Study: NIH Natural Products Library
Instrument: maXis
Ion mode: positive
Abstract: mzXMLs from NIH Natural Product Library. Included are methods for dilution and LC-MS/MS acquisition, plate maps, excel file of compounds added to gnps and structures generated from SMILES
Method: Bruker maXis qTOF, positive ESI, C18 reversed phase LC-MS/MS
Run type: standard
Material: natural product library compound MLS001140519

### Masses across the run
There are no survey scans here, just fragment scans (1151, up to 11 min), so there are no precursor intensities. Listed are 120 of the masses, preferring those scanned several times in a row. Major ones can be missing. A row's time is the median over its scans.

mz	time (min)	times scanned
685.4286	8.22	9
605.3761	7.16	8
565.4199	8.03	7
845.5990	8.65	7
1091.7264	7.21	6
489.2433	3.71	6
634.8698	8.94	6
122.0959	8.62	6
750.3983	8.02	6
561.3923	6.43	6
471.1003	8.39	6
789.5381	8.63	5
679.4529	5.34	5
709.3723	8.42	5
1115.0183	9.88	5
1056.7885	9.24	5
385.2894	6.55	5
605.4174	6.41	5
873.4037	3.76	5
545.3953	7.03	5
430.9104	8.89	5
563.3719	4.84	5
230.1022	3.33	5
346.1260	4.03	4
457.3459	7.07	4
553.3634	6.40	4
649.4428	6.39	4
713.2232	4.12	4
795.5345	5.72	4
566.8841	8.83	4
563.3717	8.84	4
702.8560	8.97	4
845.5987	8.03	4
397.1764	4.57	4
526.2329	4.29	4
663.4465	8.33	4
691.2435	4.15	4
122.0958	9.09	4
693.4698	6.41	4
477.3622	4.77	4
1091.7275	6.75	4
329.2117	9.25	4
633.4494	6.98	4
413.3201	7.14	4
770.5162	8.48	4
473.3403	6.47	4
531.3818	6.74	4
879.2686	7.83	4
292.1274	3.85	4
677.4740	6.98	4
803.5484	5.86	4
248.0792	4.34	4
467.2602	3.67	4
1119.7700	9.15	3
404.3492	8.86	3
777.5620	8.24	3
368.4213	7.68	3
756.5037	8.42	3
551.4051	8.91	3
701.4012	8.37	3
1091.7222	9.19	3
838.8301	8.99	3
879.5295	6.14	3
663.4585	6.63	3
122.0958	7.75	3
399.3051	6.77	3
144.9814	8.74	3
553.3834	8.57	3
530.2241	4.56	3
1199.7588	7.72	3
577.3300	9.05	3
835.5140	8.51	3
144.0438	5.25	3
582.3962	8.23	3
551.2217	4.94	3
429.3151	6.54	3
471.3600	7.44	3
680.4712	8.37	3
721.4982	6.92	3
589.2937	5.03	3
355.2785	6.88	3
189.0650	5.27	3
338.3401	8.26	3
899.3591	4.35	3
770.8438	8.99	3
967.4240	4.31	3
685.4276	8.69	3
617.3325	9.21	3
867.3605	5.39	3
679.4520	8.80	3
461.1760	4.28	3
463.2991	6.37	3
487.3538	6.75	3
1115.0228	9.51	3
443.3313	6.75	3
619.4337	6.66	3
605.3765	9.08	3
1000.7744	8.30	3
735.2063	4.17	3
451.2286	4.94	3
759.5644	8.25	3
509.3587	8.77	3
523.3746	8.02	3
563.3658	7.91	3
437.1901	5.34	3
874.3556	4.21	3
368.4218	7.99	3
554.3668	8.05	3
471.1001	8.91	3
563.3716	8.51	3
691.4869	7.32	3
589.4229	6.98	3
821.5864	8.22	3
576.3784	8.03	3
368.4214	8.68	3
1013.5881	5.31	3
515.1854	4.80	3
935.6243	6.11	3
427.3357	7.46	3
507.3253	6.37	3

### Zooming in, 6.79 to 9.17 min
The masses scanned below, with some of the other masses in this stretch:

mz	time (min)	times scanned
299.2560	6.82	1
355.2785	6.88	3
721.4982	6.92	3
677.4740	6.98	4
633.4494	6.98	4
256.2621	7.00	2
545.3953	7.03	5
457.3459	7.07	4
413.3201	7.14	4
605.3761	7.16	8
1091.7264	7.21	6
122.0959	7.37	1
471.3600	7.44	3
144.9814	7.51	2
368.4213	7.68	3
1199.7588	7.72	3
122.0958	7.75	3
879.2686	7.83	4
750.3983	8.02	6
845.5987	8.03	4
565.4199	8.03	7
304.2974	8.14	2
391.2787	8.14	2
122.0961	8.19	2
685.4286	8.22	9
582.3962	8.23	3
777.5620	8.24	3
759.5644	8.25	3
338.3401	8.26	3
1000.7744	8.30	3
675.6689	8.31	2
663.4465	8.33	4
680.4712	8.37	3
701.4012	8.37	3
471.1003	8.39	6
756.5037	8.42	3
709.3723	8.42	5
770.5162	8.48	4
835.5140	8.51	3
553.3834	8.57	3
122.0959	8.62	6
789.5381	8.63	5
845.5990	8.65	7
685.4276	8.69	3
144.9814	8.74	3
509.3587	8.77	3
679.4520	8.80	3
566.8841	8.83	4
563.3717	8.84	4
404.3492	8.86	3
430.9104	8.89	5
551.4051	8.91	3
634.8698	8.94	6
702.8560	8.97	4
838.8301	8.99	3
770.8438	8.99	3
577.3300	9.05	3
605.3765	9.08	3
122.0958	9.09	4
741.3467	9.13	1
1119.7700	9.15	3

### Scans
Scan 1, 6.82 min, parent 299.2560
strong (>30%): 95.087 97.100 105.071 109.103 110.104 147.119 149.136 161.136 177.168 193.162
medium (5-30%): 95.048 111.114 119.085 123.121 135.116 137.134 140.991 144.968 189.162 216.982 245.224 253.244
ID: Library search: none. Formula candidates: C18H35O3+ 0.36. Mass differences fit 3 H2O to 245.224. Small ions: 137.134 C10H17+, 109.103 C8H13+, 97.100 C7H13+, 95.087 C7H11+.

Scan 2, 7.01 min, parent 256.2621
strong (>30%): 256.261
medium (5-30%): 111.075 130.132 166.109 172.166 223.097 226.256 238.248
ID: Ion formula probably C16H34NO+. This scan alone may not settle the call.

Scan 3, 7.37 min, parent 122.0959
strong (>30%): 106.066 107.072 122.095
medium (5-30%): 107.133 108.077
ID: Tentatively N,N-Dimethylaniline, CN(C)c1ccccc1 (C8H11N, [M+H]+).
Candidates for C8H11N [M+H]+, with the chance of each:
N,N-Dimethylaniline, CN(C)c1ccccc1 (0.65)
not listed (0.35)
Assigned peaks:
106.066 C7H8N+ loss of CH4
122.095 C8H12N+ (precursor)

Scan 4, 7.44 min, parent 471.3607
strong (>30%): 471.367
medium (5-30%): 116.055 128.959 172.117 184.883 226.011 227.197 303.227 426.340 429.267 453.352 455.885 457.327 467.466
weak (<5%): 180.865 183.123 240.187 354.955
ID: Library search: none. Formula: undetermined. Mass differences fit H2O to 453.352, CH3NO to 426.340.

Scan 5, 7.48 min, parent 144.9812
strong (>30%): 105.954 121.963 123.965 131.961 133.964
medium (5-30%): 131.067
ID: Reads as inorganic or metal-containing ion.

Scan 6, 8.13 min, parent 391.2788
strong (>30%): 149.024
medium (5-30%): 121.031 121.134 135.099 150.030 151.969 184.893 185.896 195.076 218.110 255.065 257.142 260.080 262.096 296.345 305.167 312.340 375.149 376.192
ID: Composition C24H39O4+; not identified further. This scan alone may not settle the call.

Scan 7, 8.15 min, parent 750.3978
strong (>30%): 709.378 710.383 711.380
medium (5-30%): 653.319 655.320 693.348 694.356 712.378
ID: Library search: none. Formula candidates: C46H56NO8+ 0.13.

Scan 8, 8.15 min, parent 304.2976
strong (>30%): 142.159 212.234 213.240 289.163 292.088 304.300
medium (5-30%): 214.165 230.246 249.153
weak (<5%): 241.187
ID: Composition C21H38N+; not identified further. This scan alone may not settle the call. Some main peaks are unassigned, so the spectrum may be mixed.

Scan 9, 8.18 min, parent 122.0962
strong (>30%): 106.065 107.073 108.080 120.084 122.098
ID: Tentatively N,N-Dimethylaniline, CN(C)c1ccccc1 (C8H11N, [M+H]+).
Candidates for C8H11N [M+H]+, with the chance of each:
N,N-Dimethylaniline, CN(C)c1ccccc1 (0.59)
2,4,6-Trimethylpyridine, Cc1cc(C)nc(C)c1 (0.05)
not listed (0.36)
Assigned peaks:
106.065 C7H8N+ loss of CH4
108.080 C7H10N+ loss of CH2
122.098 C8H12N+ (precursor)

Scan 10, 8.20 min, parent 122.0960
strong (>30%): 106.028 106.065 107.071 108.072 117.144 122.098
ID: Likely N,N-Dimethylaniline, CN(C)c1ccccc1 (C8H11N, [M+H]+).

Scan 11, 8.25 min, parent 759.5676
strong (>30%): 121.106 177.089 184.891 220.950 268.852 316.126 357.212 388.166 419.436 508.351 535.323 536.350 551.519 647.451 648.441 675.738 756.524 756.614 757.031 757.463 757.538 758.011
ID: Ion formula probably C44H80NaO8+. This scan alone may not settle the call. Some main peaks are unassigned, so the spectrum may be mixed.

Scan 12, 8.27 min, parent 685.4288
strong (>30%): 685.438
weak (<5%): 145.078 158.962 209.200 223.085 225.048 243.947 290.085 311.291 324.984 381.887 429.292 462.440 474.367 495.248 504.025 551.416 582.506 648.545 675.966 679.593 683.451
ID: Ion formula probably C42H63NaO4P+. Another ion of the same compound would help confirm this.

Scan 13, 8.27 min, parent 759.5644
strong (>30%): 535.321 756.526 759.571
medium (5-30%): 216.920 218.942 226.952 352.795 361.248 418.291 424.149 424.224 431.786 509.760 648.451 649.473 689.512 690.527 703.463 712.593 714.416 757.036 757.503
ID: Ion formula probably C44H80NaO8+. This scan alone may not settle the call.

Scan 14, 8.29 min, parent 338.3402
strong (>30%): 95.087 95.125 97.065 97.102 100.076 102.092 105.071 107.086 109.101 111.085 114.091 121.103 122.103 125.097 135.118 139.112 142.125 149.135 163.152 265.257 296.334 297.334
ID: A weak lead: FA 22:1 amide, C22H43NO, [M+H]+.
Assigned peaks:
95.087 C7H11+
97.065 C6H9O+
97.102 C7H13+
100.076 C5H10NO+
102.092 C5H12NO+
105.071 C8H9+
107.086 C8H11+
109.101 C8H13+
114.091 C6H12NO+
121.103 C9H13+
125.097 C8H13O+
135.118 C10H15+
139.112 C9H15O+ loss of C13H29N
149.135 C11H17+
296.334 C20H42N+ loss of C2H2O

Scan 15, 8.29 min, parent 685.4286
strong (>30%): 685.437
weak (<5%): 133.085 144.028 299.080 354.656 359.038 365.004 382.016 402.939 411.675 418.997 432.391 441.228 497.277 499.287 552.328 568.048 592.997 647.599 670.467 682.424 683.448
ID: Ion formula probably C42H63NaO4P+. Another ion of the same compound would help confirm this.

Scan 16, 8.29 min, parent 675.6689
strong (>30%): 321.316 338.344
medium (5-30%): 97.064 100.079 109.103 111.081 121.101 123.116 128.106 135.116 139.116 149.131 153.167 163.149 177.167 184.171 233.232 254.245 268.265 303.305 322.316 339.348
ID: Elutes with scan 14, and together they fit one molecule, C22H43NO, as [M+H]+ there and [2M+H]+ here. A weak lead: FA 22:1 amide, C22H43NO, [2M+H]+. Another ion of the same compound would help confirm this.
Assigned peaks:
97.064 C6H9O+
109.103 C8H13+
111.081 C7H11O+
121.101 C9H13+
123.116 C9H15+
128.106 C7H14NO+
135.116 C10H15+
149.131 C6H17N2O2+
163.149 C12H19+
184.171 C11H22NO+
268.265 C17H34NO+
303.305 C22H39+
321.316 C22H41O+
338.344 C22H44NO+

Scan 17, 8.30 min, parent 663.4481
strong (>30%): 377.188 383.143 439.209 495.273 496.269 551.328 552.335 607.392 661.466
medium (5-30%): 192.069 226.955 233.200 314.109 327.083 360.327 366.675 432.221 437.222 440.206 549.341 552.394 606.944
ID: Ion formula probably C42H64O4P+.

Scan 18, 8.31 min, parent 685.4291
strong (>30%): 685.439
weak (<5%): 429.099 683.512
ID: Ion formula probably C42H63NaO4P+. Another ion of the same compound would help confirm this.

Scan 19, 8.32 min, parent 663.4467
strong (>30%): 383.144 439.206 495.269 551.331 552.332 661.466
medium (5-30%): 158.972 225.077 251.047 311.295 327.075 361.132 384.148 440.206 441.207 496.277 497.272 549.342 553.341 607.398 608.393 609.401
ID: Composition C42H64O4P+; not identified further. This scan alone may not settle the call.
Candidates for C42H63O4P [M+H]+, with the chance of each:
Tris(2,4-di-tert-butylphenyl)phosphate, CC(C)(C)c1ccc(OP(=O)(Oc2ccc(C(C)(C)C)cc2C(C)(C)C)Oc2ccc(C(C)(C)C)cc2C(C)(C)C)c(C(C)(C)C)c1 (0.17)
tris(2,5-ditert-butylphenyl) phosphate, CC(C)(C)c1ccc(C(C)(C)C)c(OP(=O)(Oc2cc(C(C)(C)C)ccc2C(C)(C)C)Oc2cc(C(C)(C)C)ccc2C(C)(C)C)c1 (0.03)
not listed (0.80)
Assigned peaks:
251.047 C12H12O4P+
327.075 C18H16O4P+
383.144 C22H24O4P+
439.206 C26H32O4P+
495.269 C30H40O4P+ loss of C12H24
551.331 C34H48O4P+ loss of C8H16
553.341 C34H50O4P+ loss of C8H14
607.398 C38H56O4P+ loss of C4H8
609.401 C38H58O4P+ loss of C4H6

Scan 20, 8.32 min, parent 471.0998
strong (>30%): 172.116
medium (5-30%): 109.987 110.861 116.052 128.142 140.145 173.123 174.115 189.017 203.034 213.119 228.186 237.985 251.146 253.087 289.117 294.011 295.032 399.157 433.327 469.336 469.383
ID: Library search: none. Formula: undetermined. Small ions: 140.145 C9H18N+, 128.142 C8H18N+.

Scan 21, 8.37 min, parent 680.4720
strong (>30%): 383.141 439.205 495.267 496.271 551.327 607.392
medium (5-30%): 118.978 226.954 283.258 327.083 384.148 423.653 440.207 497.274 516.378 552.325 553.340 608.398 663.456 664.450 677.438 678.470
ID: Composition C42H67NO4P+; not identified further.
Assigned peaks:
383.141 C22H24O4P+
439.205 C26H32O4P+
495.267 C30H40O4P+ loss of C12H27N
551.327 C34H48O4P+ loss of C8H19N
552.325 C33H47NO4P+ loss of C9H20
553.340 C34H50O4P+ loss of C8H17N
607.392 C38H56O4P+ loss of C4H11N
663.456 C42H64O4P+ loss of NH3
664.450 C41H63NO4P+ loss of CH4

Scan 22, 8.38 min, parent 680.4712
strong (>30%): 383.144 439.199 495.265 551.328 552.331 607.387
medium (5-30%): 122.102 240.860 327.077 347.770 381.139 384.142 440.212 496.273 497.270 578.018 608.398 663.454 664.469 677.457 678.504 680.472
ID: Composition C42H67NO4P+; not identified further. Class: Organic phosphoric acids and derivatives.
Assigned peaks:
327.077 C18H16O4P+
383.144 C22H24O4P+
439.199 C26H32O4P+
495.265 C30H40O4P+ loss of C12H27N
551.328 C34H48O4P+ loss of C8H19N
607.387 C38H56O4P+ loss of C4H11N
663.454 C42H64O4P+ loss of NH3

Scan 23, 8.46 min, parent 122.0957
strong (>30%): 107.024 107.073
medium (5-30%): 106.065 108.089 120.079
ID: C8H12N+; most likely C8H11N as [M+H]+. No structure assigned.
Candidates for C8H11N [M+H]+, with the chance of each:
N,N-Dimethylaniline, CN(C)c1ccccc1 (0.34)
5-Ethyl-2-methylpyridine, CCc1ccc(C)nc1 (0.06)
2,4,6-Trimethylpyridine, Cc1cc(C)nc(C)c1 (0.06)
2,4-Dimethylaniline, Cc1ccc(N)c(C)c1 (0.05)
not listed (0.49)
Assigned peaks:
106.065 C7H8N+ loss of CH4

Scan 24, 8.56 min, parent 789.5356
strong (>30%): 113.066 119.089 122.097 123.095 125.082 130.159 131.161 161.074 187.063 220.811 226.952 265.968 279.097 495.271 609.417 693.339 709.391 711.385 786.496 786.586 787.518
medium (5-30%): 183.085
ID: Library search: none. Formula: undetermined. Small ions: 130.159 C8H20N+, 122.097 C8H12N+.

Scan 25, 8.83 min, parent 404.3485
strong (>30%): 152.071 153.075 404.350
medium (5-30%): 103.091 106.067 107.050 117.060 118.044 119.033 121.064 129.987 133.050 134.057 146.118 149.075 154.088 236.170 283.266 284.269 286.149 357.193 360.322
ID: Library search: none. Formula candidates: C21H46N3O4+ 0.15.

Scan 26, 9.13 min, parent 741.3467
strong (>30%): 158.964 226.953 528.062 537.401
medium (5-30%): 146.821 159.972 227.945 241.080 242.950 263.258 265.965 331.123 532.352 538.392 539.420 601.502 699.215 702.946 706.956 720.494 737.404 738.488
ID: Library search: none. Formula: undetermined.

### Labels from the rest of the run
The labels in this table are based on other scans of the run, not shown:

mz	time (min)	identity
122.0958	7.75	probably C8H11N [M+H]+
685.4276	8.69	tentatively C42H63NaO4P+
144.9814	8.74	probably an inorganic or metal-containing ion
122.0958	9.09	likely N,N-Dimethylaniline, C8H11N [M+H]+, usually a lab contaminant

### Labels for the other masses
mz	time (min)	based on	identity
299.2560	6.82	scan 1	unknown
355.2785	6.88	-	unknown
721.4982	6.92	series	likely a PEG-type polymer or detergent, in a series 44.026 Da apart in neutral mass
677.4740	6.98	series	likely a PEG-type polymer or detergent, in a series 44.026 Da apart in neutral mass
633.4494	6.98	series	likely a PEG-type polymer or detergent, in a series 44.026 Da apart in neutral mass
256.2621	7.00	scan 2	tentatively C16H34NO+
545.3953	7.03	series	likely a PEG-type polymer or detergent, in a series 44.026 Da apart in neutral mass
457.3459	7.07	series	likely a PEG-type polymer or detergent, in a series 44.026 Da apart in neutral mass
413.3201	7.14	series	likely a PEG-type polymer or detergent, in a series 44.026 Da apart in neutral mass
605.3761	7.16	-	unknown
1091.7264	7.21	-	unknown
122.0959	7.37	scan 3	tentatively N,N-Dimethylaniline, C8H11N [M+H]+, usually a lab contaminant
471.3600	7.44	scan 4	unknown
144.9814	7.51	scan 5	probably an inorganic or metal-containing ion
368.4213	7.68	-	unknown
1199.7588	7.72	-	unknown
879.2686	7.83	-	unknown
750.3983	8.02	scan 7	unknown
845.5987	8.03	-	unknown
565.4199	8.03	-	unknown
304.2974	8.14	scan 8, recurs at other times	probably C21H38N+ (the spectrum may be mixed) (perhaps background, or a peak's tail)
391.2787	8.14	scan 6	probably C24H39O4+
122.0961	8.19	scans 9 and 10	likely N,N-Dimethylaniline, C8H11N [M+H]+, usually a lab contaminant
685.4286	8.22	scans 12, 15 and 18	tentatively C42H63NaO4P+
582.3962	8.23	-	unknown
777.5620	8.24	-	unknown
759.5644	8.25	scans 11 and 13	tentatively C44H80NaO8+ (the spectrum may be mixed)
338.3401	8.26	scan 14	tentatively FA 22:1 amide, C22H43NO [M+H]+, usually a lab contaminant
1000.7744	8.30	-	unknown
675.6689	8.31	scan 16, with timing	probably [2M+H]+ of the molecule that gives 338.3401 (tentatively FA 22:1 amide), usually a lab contaminant
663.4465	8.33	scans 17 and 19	tentatively C42H64O4P+
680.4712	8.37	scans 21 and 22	C42H67NO4P+
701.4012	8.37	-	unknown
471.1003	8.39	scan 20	unknown
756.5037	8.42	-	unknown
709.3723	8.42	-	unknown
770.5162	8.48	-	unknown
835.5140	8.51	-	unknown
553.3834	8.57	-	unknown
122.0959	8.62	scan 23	probably C8H11N [M+H]+
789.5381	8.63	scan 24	unknown
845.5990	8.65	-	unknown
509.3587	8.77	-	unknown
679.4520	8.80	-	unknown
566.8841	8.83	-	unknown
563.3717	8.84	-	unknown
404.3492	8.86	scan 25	unknown
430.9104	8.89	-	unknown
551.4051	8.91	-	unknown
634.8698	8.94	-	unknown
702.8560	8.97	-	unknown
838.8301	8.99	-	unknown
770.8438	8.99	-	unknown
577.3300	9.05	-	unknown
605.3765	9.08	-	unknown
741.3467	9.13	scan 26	unknown
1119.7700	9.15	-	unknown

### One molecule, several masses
- At 8.26 min, 2 masses probably come from one molecule, tentatively FA 22:1 amide (C22H43NO), usually a lab contaminant: 338.3401 [M+H]+ and 675.6689 [2M+H]+.